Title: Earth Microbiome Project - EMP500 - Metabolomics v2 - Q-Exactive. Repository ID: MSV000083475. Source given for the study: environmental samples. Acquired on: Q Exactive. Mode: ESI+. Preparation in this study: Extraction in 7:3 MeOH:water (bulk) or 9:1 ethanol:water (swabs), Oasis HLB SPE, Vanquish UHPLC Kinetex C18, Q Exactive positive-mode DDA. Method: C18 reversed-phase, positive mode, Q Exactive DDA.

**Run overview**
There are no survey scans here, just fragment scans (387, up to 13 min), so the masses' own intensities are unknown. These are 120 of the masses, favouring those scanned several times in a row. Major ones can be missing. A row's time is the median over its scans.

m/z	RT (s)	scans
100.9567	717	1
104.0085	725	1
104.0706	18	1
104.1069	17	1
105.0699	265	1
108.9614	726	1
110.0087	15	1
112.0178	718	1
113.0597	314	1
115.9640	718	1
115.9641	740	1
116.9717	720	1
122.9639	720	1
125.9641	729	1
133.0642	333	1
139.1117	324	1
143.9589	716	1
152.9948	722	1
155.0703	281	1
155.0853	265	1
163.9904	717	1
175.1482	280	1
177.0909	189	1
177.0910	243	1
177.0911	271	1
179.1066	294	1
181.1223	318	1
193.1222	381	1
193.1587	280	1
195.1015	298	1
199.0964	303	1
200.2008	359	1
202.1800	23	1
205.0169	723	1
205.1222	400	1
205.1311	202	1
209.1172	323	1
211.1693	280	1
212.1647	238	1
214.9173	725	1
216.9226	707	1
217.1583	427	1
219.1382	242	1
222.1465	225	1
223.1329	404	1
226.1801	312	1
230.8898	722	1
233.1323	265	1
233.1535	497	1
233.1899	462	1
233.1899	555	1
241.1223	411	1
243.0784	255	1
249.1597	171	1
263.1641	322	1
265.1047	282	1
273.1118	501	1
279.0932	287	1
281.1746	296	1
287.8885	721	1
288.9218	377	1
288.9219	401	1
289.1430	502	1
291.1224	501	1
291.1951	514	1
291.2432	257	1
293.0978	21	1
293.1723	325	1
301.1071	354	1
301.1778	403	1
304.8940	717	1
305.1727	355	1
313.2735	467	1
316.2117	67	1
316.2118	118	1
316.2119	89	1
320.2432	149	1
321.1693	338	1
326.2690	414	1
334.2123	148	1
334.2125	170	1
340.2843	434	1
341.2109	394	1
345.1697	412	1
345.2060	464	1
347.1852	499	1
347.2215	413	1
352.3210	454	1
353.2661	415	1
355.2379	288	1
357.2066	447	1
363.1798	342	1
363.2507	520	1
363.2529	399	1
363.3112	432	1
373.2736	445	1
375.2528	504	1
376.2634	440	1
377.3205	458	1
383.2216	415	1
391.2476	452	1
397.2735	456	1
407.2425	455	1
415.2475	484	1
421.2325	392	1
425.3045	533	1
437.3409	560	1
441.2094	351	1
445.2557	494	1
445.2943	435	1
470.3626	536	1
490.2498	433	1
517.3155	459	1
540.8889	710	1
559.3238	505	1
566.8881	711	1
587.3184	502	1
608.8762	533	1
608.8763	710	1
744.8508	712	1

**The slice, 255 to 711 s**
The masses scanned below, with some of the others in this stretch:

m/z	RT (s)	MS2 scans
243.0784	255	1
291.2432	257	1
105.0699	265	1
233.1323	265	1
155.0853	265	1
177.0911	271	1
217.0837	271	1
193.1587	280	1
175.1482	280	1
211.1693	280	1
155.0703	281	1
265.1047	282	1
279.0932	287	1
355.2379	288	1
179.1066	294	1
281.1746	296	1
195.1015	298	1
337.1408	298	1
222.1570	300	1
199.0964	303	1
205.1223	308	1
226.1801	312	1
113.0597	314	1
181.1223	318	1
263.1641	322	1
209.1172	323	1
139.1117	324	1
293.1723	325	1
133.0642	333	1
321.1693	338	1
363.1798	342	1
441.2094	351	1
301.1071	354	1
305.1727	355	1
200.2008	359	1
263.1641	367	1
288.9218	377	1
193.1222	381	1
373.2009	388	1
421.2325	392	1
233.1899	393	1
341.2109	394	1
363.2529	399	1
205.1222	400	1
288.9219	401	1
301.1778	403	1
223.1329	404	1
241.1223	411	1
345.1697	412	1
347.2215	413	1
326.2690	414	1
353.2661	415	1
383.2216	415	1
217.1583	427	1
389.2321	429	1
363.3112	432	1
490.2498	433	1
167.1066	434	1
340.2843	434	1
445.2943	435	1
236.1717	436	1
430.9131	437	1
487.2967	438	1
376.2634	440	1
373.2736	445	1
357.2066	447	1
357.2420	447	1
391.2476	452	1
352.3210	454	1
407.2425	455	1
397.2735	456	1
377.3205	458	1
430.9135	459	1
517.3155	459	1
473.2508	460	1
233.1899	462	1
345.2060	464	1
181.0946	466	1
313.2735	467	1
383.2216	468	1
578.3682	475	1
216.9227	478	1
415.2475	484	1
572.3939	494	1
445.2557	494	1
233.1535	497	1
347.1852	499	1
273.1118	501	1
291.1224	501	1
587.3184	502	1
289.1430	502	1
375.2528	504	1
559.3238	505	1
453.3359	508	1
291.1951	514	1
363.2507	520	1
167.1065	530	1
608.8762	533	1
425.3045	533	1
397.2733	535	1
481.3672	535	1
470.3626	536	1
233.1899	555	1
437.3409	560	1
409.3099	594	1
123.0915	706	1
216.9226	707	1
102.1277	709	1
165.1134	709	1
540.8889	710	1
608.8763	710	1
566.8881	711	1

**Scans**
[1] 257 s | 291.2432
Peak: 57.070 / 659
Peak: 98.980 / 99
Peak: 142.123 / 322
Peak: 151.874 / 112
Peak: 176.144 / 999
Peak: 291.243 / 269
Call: Ion C18H31N2O+, likely [M+H]+ of C18H30N2O; structure open. Estimated probability 0.71.
Peak assignments: 291.243: C18H31N2O+ (precursor) | 176.144: C12H18N+ | 142.123: C8H16NO+ | 57.070: C4H9+
Candidates for C18H30N2O [M+H]+, with the chance of each: 4-[4-(4-tert-butylphenyl)piperazin-1-yl]butan-1-ol, CC(C)(C)c1ccc(N2CCN(CCCCO)CC2)cc1, p=0.28 | other, p=0.72

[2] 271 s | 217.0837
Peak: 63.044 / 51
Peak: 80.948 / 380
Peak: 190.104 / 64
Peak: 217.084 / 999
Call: The ion is C11H14NaO3+. Another ion of the same compound would help confirm this.

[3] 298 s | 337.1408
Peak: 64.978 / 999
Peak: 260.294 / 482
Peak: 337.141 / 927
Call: Tentative composition C16H26KO5+. Another ion of the same compound would help confirm this.

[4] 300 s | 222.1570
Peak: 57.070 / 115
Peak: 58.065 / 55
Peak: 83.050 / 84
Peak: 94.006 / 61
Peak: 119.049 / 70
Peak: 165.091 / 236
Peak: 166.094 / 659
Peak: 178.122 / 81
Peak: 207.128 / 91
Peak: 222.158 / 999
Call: The ion is C14H21O2+. The selected precursor is its M+1 isotope peak.

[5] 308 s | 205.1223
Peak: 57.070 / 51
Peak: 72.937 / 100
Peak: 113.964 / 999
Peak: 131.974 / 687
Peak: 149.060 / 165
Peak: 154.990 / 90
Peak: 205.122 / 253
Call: Reads as inorganic or metal-containing ion. Estimated probability 0.80.

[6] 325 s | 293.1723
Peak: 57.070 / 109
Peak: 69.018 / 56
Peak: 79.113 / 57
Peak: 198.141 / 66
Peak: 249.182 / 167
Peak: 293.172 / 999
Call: Ion C15H26NaO4+, likely [M+Na]+ of C15H26O4; structure open. Estimated probability 0.83.
Peak assignments: 293.172: C15H26NaO4+ (precursor) | 249.182: C14H26NaO2+ loss of CO2 | 57.070: C4H9+
Candidates for C15H26O4 [M+Na]+, with the chance of each: Ethylene brassylate, O=C1CCCCCCCCCCCC(=O)OCCO1, p=0.32 | other, p=0.68

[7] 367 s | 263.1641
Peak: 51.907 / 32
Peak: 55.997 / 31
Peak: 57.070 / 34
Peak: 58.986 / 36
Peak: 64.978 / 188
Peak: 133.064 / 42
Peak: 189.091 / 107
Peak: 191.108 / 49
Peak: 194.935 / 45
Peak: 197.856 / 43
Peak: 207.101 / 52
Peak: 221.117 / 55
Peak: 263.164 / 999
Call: Tentative composition C16H23O3+.

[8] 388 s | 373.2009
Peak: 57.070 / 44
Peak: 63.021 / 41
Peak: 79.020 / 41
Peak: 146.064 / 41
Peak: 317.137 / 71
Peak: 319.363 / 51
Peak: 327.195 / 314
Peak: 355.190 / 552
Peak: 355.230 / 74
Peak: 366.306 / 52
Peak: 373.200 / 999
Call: Tentatively Dihydrocostatolide, CCCc1cc(=O)oc2c3c(c4c(c12)OC(C)(C)CC4)OC(C)C(C)C3O (C22H28O5, [M+H]+). Estimated probability 0.57. Class: Coumarins and derivatives.
Peak assignments: 373.200: C22H29O5+ (precursor) | 355.190: C22H27O4+ loss of H2O | 327.195: C21H27O3+ loss of CH2O2 | 57.070: C4H9+
Candidates for C22H28O5 [M+H]+, with the chance of each: Dihydrocostatolide, CCCc1cc(=O)oc2c3c(c4c(c12)OC(C)(C)CC4)OC(C)C(C)C3O, p=0.57 | CCCc1cc(=O)oc2c3c(c(C=CC(C)(C)O)c(C)c12)OC(C)CC3O, p=0.03 | other, p=0.40

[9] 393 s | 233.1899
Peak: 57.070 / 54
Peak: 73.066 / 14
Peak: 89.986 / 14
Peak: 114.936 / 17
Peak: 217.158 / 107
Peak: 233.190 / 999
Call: Ion C16H25O+, likely [M+H]+ of C16H24O; structure open. Estimated probability 0.77.
Peak assignments: 233.190: C16H25O+ (precursor) | 217.158: C15H21O+ loss of CH4 | 73.066: C4H9O+ | 57.070: C4H9+

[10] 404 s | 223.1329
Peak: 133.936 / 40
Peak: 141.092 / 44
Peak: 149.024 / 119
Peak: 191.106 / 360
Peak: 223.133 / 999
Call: Ion C13H19O3+, likely [M+H]+ of C13H18O3; structure open. Estimated probability 0.84.
Peak assignments: 223.133: C13H19O3+ (precursor) | 191.106: C12H15O2+ loss of CH4O | 141.092: C8H13O2+ loss of C5H6O

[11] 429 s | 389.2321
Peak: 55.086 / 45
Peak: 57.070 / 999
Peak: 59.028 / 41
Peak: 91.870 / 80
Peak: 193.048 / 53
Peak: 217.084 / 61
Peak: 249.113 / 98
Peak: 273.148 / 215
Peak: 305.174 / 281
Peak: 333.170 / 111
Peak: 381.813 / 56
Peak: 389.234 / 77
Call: Tentative composition C23H33O5+. Estimated probability 0.80.
Peak assignments: 389.234: C23H33O5+ (precursor) | 333.170: C19H25O5+ loss of C4H8 | 305.174: C18H25O4+ loss of C5H8O | 273.148: C17H21O3+ | 57.070: C4H9+

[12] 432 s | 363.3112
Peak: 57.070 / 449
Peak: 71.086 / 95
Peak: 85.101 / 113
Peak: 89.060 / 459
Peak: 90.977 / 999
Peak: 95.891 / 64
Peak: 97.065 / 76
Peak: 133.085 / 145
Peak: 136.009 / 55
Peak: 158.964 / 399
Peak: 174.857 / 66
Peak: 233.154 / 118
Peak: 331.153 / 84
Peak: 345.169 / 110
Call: Tentative composition C20H43O5+. Some main peaks are unassigned, so the spectrum may be mixed.

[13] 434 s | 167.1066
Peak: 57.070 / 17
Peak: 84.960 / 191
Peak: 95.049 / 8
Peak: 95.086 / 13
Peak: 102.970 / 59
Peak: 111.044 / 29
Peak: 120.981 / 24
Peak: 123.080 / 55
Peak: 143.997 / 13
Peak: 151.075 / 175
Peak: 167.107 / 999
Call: Ion C10H15O2+, likely [M+H]+ of C10H14O2; structure open.

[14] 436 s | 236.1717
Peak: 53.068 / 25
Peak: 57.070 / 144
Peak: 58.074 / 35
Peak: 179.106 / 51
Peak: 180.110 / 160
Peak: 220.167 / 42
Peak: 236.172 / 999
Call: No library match. No formula scored well. Losses from the precursor: C4H8 to 180.110.

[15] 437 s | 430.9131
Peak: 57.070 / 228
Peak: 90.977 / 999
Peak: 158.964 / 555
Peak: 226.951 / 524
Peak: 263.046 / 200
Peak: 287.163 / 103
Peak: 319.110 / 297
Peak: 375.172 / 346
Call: Reads as salt cluster ion. Estimated probability 0.84.

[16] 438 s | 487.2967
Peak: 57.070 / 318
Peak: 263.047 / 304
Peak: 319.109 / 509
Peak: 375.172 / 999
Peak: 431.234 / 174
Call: Tentatively CC(C)(C)c1cc2c(c(C(C)(C)C)c1)OP(=O)(O)Oc1c(cc(C(C)(C)C)cc1C(C)(C)C)C2 (C29H43O4P, [M+H]+). Estimated probability 0.54. Class: Organic phosphoric acids and derivatives.
Peak assignments: 431.234: C25H36O4P+ loss of C4H8 | 375.172: C21H28O4P+ | 319.109: C17H20O4P+ | 263.047: C13H12O4P+ | 57.070: C4H9+
Candidates for C29H43O4P [M+H]+, with the chance of each: CC(C)(C)c1cc2c(c(C(C)(C)C)c1)OP(=O)(O)Oc1c(cc(C(C)(C)C)cc1C(C)(C)C)C2, p=0.54 | CC(C)(C)c1ccc2c(C(C)(C)C)c1Cc1c(C(C)(C)C)ccc(c1C(C)(C)C)OP(=O)(O)O2, p=0.04 | COP1(=O)Oc2c(cc(C(C)(C)C)cc2C(C)(C)C)-c2cc(C(C)(C)C)cc(C(C)(C)C)c2O1, p=0.04 | CC(C)(C)c1cc2c(c(C(C)(C)C)c1)Cc1c(cc(C(C)(C)C)cc1C(C)(C)C)OP(=O)(O)O2, p=0.04 | other, p=0.34

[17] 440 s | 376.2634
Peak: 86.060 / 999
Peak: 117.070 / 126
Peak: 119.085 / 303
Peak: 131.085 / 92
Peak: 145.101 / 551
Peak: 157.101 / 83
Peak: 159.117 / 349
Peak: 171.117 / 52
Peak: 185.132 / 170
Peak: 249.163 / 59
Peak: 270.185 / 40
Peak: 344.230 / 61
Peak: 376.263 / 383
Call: Tentative composition C26H34NO+. Estimated probability 0.58.
Peak assignments: 376.263: C26H34NO+ (precursor) | 270.185: C18H24NO+ | 249.163: C19H21+ | 185.132: C14H17+ | 171.117: C13H15+ | 159.117: C12H15+ | 157.101: C12H13+ | 145.101: C11H13+ | 131.085: C10H11+ | 119.085: C9H11+ | 117.070: C9H9+ | 86.060: C4H8NO+

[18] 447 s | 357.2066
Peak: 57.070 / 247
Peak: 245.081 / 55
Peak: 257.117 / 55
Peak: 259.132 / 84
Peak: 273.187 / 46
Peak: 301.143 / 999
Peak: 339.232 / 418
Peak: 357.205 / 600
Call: Ion C22H29O4+, likely [M+H]+ of C22H28O4; structure open. Estimated probability 0.73.
Peak assignments: 357.205: C22H29O4+ (precursor) | 301.143: C18H21O4+ loss of C4H8 | 259.132: C16H19O3+ loss of C6H10O | 257.117: C16H17O3+ | 245.081: C14H13O4+ | 57.070: C4H9+

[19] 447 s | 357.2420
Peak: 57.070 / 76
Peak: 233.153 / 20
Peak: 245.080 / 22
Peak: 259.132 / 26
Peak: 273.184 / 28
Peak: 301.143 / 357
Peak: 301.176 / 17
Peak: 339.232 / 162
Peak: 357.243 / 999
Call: The ion is C23H33O3+. This scan alone may not settle the call.

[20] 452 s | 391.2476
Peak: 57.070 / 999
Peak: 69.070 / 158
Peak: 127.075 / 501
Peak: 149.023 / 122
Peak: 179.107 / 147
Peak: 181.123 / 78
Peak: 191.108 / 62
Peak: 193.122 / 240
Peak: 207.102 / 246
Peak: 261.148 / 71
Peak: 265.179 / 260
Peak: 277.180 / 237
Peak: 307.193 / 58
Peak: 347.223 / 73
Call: Ion C23H35O5+, likely [M+H]+ of C23H34O5; structure open. Estimated probability 0.77.
Peak assignments: 347.223: C21H31O4+ loss of C2H4O | 277.180: C17H25O3+ | 261.148: C16H21O3+ | 207.102: C12H15O3+ | 193.122: C12H17O2+ | 181.123: C11H17O2+ | 179.107: C11H15O2+ | 149.023: C8H5O3+ | 127.075: C7H11O2+ | 69.070: C5H9+ | 57.070: C4H9+

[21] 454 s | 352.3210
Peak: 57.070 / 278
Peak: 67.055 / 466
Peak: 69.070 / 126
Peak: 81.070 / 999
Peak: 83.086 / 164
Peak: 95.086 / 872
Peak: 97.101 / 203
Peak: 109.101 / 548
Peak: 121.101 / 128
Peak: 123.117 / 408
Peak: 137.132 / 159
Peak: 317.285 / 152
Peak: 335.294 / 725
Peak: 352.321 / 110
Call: A weak lead: FA 22:3, C22H38O2, [M+NH4]+. Estimated probability 0.50.
Peak assignments: 352.321: C22H42NO2+ (precursor) | 335.294: C22H39O2+ loss of NH3 | 317.285: C22H37O+ loss of H2O + NH3 | 137.132: C10H17+ | 123.117: C9H15+ | 121.101: C9H13+ | 109.101: C8H13+ | 97.101: C7H13+ | 95.086: C7H11+ | 83.086: C6H11+ | 81.070: C6H9+ | 69.070: C5H9+ | 67.055: C5H7+ | 57.070: C4H9+

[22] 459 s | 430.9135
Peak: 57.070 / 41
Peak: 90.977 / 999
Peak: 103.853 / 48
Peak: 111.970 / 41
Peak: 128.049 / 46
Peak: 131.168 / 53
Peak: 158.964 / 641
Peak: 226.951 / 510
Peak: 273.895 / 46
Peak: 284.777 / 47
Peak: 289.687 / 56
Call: Reads as salt cluster ion. Estimated probability 0.84.

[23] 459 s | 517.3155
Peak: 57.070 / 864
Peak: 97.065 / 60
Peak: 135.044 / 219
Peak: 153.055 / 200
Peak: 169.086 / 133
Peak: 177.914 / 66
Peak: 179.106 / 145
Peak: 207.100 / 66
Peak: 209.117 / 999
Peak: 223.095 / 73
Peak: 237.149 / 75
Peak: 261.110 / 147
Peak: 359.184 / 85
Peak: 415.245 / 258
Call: Tentative composition C30H45O7+. Estimated probability 0.81.
Peak assignments: 237.149: C14H21O3+ | 209.117: C12H17O3+ | 179.106: C11H15O2+ | 169.086: C9H13O3+ | 153.055: C8H9O3+ | 135.044: C8H7O2+ | 97.065: C6H9O+ | 57.070: C4H9+
Candidates for C30H44O7 [M+H]+, with the chance of each: CC(C)=CCCC(C)C1c2cc(C(=O)O)c(O)c(OC(=O)C(C)(C)C)c2C(C)CC1OC(=O)C(C)(C)C, p=0.14 | CC(C)=CCCC(C)C1c2cc(C(=O)O)c(OC(=O)C(C)(C)C)c(OC(=O)C(C)(C)C)c2C(C)CC1O, p=0.07 | other, p=0.79

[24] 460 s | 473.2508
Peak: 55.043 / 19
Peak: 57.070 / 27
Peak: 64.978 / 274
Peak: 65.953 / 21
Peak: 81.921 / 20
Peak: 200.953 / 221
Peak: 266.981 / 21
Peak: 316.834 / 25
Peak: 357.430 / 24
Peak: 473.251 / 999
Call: Tentative composition C25H38NaO7+. This scan alone may not settle the call.

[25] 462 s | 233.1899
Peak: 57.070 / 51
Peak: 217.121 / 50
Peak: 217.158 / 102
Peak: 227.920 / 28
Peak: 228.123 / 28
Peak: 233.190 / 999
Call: Ion C16H25O+, likely [M+H]+ of C16H24O; structure open. Estimated probability 0.73.
Peak assignments: 233.190: C16H25O+ (precursor) | 217.158: C15H21O+ loss of CH4 | 57.070: C4H9+

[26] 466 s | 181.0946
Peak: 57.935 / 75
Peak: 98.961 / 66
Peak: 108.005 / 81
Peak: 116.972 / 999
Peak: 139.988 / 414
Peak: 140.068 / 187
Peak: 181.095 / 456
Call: Tentative composition C7H14N2NaO2+. Some main peaks are unassigned, so the spectrum may be mixed.

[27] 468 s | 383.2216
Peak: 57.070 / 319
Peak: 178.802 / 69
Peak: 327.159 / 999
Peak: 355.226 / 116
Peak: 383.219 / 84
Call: Tentative composition C24H31O4+. Estimated probability 0.69.
Peak assignments: 383.219: C24H31O4+ (precursor) | 355.226: C23H31O3+ loss of CO | 327.159: C20H23O4+ loss of C4H8 | 57.070: C4H9+

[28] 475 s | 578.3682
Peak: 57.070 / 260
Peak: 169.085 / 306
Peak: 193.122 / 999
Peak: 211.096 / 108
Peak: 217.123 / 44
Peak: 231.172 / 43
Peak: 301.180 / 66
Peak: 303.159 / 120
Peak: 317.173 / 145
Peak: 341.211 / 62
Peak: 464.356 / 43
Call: Ion C32H52NO8+, likely [M+NH4]+ of C32H48O8; structure open. Estimated probability 0.80.
Peak assignments: 341.211: C22H29O3+ | 317.173: C19H25O4+ | 303.159: C18H23O4+ | 301.180: C19H25O3+ | 217.123: C14H17O2+ | 211.096: C11H15O4+ | 193.122: C12H17O2+ | 169.085: C9H13O3+ | 57.070: C4H9+

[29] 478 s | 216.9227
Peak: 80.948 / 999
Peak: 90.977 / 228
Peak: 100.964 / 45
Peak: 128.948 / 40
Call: Reads as inorganic or metal-containing ion. Estimated probability 0.65.

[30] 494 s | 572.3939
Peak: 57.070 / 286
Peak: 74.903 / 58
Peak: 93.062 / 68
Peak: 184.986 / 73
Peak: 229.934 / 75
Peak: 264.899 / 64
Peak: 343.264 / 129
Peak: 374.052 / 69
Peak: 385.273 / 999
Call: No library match. Candidate ion formulas, none certain: C34H54NO6+ 0.49. By mass alone: 57.070 C4H9+.

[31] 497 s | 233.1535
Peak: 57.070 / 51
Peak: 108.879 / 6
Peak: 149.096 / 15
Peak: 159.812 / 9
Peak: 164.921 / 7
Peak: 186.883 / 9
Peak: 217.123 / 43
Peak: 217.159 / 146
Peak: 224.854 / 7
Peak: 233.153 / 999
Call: The ion is C15H21O2+.

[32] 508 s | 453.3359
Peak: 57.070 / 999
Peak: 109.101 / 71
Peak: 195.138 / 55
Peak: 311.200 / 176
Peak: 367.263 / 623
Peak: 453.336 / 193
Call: The ion is C30H45O3+. Estimated probability 1.00.
Peak assignments: 453.336: C30H45O3+ (precursor) | 367.263: C25H35O2+ loss of C5H10O | 311.200: C21H27O2+ | 195.138: C12H19O2+ | 109.101: C8H13+ | 57.070: C4H9+

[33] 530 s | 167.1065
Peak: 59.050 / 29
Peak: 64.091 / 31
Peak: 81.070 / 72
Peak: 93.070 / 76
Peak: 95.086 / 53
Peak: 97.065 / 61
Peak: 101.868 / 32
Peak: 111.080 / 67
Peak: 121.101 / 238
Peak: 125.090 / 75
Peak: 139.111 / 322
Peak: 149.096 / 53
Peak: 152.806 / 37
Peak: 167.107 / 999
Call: Ion C10H15O2+, likely [M+H]+ of C10H14O2; structure open. Estimated probability 0.91.
Peak assignments: 167.107: C10H15O2+ (precursor) | 149.096: C10H13O+ loss of H2O | 139.111: C9H15O+ loss of CO | 121.101: C9H13+ loss of CH2O2 | 111.080: C7H11O+ loss of C3H4O | 97.065: C6H9O+ loss of C4H6O | 95.086: C7H11+ loss of C3H4O2 | 93.070: C7H9+ loss of C3H6O2 | 81.070: C6H9+ loss of C4H6O2 | 59.050: C3H7O+

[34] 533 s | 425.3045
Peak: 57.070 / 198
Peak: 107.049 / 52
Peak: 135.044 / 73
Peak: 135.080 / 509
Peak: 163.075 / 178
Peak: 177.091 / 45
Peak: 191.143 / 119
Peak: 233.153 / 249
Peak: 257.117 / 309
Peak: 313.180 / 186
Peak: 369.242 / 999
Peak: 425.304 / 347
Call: The ion is C28H41O3+. Possibly formed in the source. Estimated probability 0.99.
Peak assignments: 425.304: C28H41O3+ (precursor) | 369.242: C24H33O3+ loss of C4H8 | 313.180: C20H25O3+ | 257.117: C16H17O3+ | 233.153: C15H21O2+ | 191.143: C13H19O+ | 177.091: C11H13O2+ | 163.075: C10H11O2+ | 135.080: C9H11O+ | 135.044: C8H7O2+ | 107.049: C7H7O+ | 57.070: C4H9+

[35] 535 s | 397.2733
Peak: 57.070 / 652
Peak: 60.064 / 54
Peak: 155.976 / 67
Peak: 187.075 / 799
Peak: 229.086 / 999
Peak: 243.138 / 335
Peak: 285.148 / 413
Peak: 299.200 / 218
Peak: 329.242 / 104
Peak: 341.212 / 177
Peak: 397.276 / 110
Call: The ion is C26H37O3+. Estimated probability 0.98.
Peak assignments: 397.276: C26H37O3+ (precursor) | 341.212: C22H29O3+ loss of C4H8 | 299.200: C20H27O2+ loss of C6H10O | 285.148: C18H21O3+ | 243.138: C16H19O2+ | 229.086: C14H13O3+ | 187.075: C12H11O2+ | 57.070: C4H9+

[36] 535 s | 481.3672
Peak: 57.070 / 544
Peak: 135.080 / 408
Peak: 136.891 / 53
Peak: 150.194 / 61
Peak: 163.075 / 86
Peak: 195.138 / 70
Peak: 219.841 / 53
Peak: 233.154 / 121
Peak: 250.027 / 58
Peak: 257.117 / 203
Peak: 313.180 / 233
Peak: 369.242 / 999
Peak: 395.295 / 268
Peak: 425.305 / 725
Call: Tentative composition C32H49O3+. Estimated probability 0.69.
Peak assignments: 425.305: C28H41O3+ loss of C4H8 | 395.295: C27H39O2+ loss of C5H10O | 369.242: C24H33O3+ | 313.180: C20H25O3+ | 257.117: C16H17O3+ | 233.154: C15H21O2+ | 195.138: C12H19O2+ | 163.075: C10H11O2+ | 135.080: C9H11O+ | 57.070: C4H9+

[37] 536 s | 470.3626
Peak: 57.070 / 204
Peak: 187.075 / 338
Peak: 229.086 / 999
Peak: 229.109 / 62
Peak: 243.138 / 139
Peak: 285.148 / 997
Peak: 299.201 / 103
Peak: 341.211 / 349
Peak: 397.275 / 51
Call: Ion C30H48NO3+, likely [M+NH4]+ of C30H44O3; structure open. Estimated probability 0.92.
Peak assignments: 397.275: C26H37O3+ loss of C4H11N | 341.211: C22H29O3+ | 299.201: C20H27O2+ | 285.148: C18H21O3+ | 243.138: C16H19O2+ | 229.086: C14H13O3+ | 187.075: C12H11O2+ | 57.070: C4H9+

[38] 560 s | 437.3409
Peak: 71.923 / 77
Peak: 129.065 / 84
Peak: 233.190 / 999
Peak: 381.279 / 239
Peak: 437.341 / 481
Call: Tentative composition C30H45O2+. Estimated probability 0.90.
Peak assignments: 437.341: C30H45O2+ (precursor) | 381.279: C26H37O2+ loss of C4H8 | 233.190: C16H25O+

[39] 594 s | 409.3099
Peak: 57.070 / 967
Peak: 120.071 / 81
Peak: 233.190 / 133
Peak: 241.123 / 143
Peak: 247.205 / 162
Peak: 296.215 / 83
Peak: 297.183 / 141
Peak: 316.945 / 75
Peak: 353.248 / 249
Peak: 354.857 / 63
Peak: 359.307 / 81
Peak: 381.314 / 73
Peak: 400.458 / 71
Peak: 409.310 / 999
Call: Ion C28H41O2+, likely [M+H]+ of C28H40O2; structure open. Estimated probability 0.78.
Peak assignments: 409.310: C28H41O2+ (precursor) | 381.314: C27H41O+ loss of CO | 353.248: C24H33O2+ loss of C4H8 | 247.205: C17H27O+ | 233.190: C16H25O+ | 57.070: C4H9+
Candidates for C28H40O2 [M+H]+, with the chance of each: CC(C)(C)C1=CC(=C2C=C(C(C)(C)C)C(=O)C(C(C)(C)C)=C2)C=C(C(C)(C)C)C1=O, p=0.48 | CC(C)(C)C1=CC(=C2C=C(C(C)(C)C)C=C(C(C)(C)C)C2=O)C(=O)C(C(C)(C)C)=C1, p=0.08 | CC(C)(C)C1=CC(=O)C=C(C(C)(C)C)C1=C1C(C(C)(C)C)=CC(=O)C=C1C(C)(C)C, p=0.05 | CC(C)(C)C1=CC(=C2C=C(C(C)(C)C)C(=O)C(C(C)(C)C)=C2)C(=O)C(C(C)(C)C)=C1, p=0.05 | CC(C)CC1=CC(=C2C=C(C(C)(C)C)C(=O)C(C(C)(C)C)=C2)C=C(CC(C)C)C1=O, p=0.04 | other, p=0.30

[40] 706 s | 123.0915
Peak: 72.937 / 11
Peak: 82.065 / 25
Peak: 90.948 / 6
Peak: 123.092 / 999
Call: The ion is C7H11N2+. Estimated probability 1.00.
Peak assignments: 123.092: C7H11N2+ (precursor) | 82.065: C5H8N+ loss of C2H3N

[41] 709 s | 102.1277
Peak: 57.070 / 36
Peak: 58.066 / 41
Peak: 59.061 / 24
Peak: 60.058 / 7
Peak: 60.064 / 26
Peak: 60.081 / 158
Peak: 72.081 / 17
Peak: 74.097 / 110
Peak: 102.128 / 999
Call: The ion is C6H16N+. Estimated probability 1.00.
Peak assignments: 102.128: C6H16N+ (precursor) | 74.097: C4H12N+ loss of C2H4 | 72.081: C4H10N+ loss of C2H6 | 60.081: C3H10N+ loss of C3H6 | 58.066: C3H8N+ loss of C3H8 | 57.070: C4H9+ loss of C2H7N

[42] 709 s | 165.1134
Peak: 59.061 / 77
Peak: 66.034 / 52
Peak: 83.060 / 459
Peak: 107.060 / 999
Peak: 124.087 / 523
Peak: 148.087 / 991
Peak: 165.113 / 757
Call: The ion is C8H13N4+. Estimated probability 1.00.
Peak assignments: 165.113: C8H13N4+ (precursor) | 148.087: C8H10N3+ loss of NH3 | 124.087: C6H10N3+ loss of C2H3N | 107.060: C6H7N2+ loss of C2H6N2 | 83.060: C4H7N2+ loss of C4H6N2 | 66.034: C4H4N+ loss of C4H9N3 | 59.061: C2H7N2+

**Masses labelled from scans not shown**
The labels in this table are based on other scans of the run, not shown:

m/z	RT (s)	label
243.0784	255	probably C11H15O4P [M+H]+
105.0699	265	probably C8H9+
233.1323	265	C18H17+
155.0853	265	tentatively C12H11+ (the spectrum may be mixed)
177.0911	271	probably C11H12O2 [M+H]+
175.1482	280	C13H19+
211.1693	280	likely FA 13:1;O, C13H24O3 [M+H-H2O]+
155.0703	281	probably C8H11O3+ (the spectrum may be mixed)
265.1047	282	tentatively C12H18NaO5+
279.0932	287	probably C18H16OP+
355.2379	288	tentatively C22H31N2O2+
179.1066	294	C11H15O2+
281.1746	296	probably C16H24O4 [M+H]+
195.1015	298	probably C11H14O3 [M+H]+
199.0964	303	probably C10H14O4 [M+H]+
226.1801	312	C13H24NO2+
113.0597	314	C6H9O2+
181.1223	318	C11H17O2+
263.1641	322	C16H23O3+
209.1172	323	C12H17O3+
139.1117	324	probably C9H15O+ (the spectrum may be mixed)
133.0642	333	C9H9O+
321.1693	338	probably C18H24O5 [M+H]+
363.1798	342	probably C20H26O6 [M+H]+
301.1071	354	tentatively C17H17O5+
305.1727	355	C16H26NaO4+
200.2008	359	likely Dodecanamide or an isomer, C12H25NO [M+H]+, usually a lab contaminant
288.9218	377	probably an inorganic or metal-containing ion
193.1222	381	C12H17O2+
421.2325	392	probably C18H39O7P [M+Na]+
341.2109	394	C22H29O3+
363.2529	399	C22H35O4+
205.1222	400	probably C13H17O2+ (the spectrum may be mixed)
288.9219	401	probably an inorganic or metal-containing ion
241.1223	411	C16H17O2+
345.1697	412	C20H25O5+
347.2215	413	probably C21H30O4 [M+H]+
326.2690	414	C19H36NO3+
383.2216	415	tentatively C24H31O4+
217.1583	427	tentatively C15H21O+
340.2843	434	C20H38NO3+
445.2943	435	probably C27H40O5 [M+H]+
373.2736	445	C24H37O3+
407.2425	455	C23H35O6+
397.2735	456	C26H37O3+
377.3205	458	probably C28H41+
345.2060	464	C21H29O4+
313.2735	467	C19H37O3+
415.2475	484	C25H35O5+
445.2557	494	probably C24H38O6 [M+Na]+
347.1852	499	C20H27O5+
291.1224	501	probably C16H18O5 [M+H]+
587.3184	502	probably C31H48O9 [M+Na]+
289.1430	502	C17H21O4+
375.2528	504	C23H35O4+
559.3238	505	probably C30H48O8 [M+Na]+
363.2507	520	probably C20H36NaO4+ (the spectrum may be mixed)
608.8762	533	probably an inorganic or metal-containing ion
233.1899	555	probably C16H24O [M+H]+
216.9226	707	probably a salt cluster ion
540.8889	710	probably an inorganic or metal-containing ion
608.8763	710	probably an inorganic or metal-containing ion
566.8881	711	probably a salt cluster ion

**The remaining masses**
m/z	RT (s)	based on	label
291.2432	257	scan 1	probably C18H30N2O [M+H]+
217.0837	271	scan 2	probably C11H14NaO3+
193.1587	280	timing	probably [M+H-2H2O]+ of the molecule that gives 211.1693 (likely FA 13:1;O)
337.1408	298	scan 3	tentatively C16H26KO5+
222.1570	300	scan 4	perhaps an isotope peak of C14H21O2+
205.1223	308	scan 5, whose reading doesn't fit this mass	unknown
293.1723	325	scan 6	probably C15H26O4 [M+Na]+
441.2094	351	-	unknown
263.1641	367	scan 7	tentatively C16H23O3+
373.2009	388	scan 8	tentatively Dihydrocostatolide, C22H28O5 [M+H]+
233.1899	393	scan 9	probably C16H24O [M+H]+
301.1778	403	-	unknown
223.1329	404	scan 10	probably C13H18O3 [M+H]+
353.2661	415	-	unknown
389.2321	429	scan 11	tentatively C23H33O5+
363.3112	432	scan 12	tentatively C20H43O5+ (the spectrum may be mixed)
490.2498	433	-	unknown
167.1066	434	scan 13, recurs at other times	probably C10H14O2 [M+H]+ (perhaps background, or a peak's tail)
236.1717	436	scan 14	unknown
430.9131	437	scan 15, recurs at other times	probably a salt cluster ion (perhaps background, or a peak's tail)
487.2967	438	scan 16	tentatively CC(C)(C)c1cc2c(c(C(C)(C)C)c1)OP(=O)(O)Oc1c(cc(C(C)(C)C)cc1C(C)(C)C)C2, C29H43O4P [M+H]+, usually a lab contaminant
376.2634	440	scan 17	tentatively C26H34NO+
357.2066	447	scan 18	probably C22H28O4 [M+H]+
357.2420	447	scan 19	probably C23H33O3+
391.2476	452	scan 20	probably C23H34O5 [M+H]+
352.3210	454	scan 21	tentatively FA 22:3, C22H38O2 [M+NH4]+
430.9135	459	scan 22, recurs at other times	probably a salt cluster ion (perhaps background, or a peak's tail)
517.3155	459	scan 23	tentatively C30H45O7+
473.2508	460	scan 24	tentatively C25H38NaO7+
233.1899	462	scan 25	probably C16H24O [M+H]+
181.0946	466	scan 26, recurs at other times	tentatively C7H14N2NaO2+ (the spectrum may be mixed) (perhaps background, or a peak's tail)
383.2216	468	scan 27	tentatively C24H31O4+
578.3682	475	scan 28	probably C32H48O8 [M+NH4]+
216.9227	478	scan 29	probably an inorganic or metal-containing ion
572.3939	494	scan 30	unknown
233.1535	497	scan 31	probably C15H21O2+
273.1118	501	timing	probably [M+H-H2O]+ of the molecule that gives 291.1224 (C16H18O5)
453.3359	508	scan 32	C30H45O3+
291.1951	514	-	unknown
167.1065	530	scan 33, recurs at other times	probably C10H14O2 [M+H]+ (perhaps background, or a peak's tail)
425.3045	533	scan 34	C28H41O3+
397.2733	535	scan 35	C26H37O3+
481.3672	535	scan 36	tentatively C32H49O3+
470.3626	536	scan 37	probably C30H44O3 [M+NH4]+
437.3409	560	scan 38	tentatively C30H45O2+
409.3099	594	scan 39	probably C28H40O2 [M+H]+
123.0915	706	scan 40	C7H11N2+
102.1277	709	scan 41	C6H16N+
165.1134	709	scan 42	C8H13N4+

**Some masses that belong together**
- At 280 s, 2 masses probably come from one molecule, likely FA 13:1;O (C13H24O3): 211.1693 [M+H-H2O]+ and 193.1587 [M+H-2H2O]+.
- At 501 s, 2 masses probably come from one molecule, C16H18O5: 291.1224 [M+H]+ and 273.1118 [M+H-H2O]+.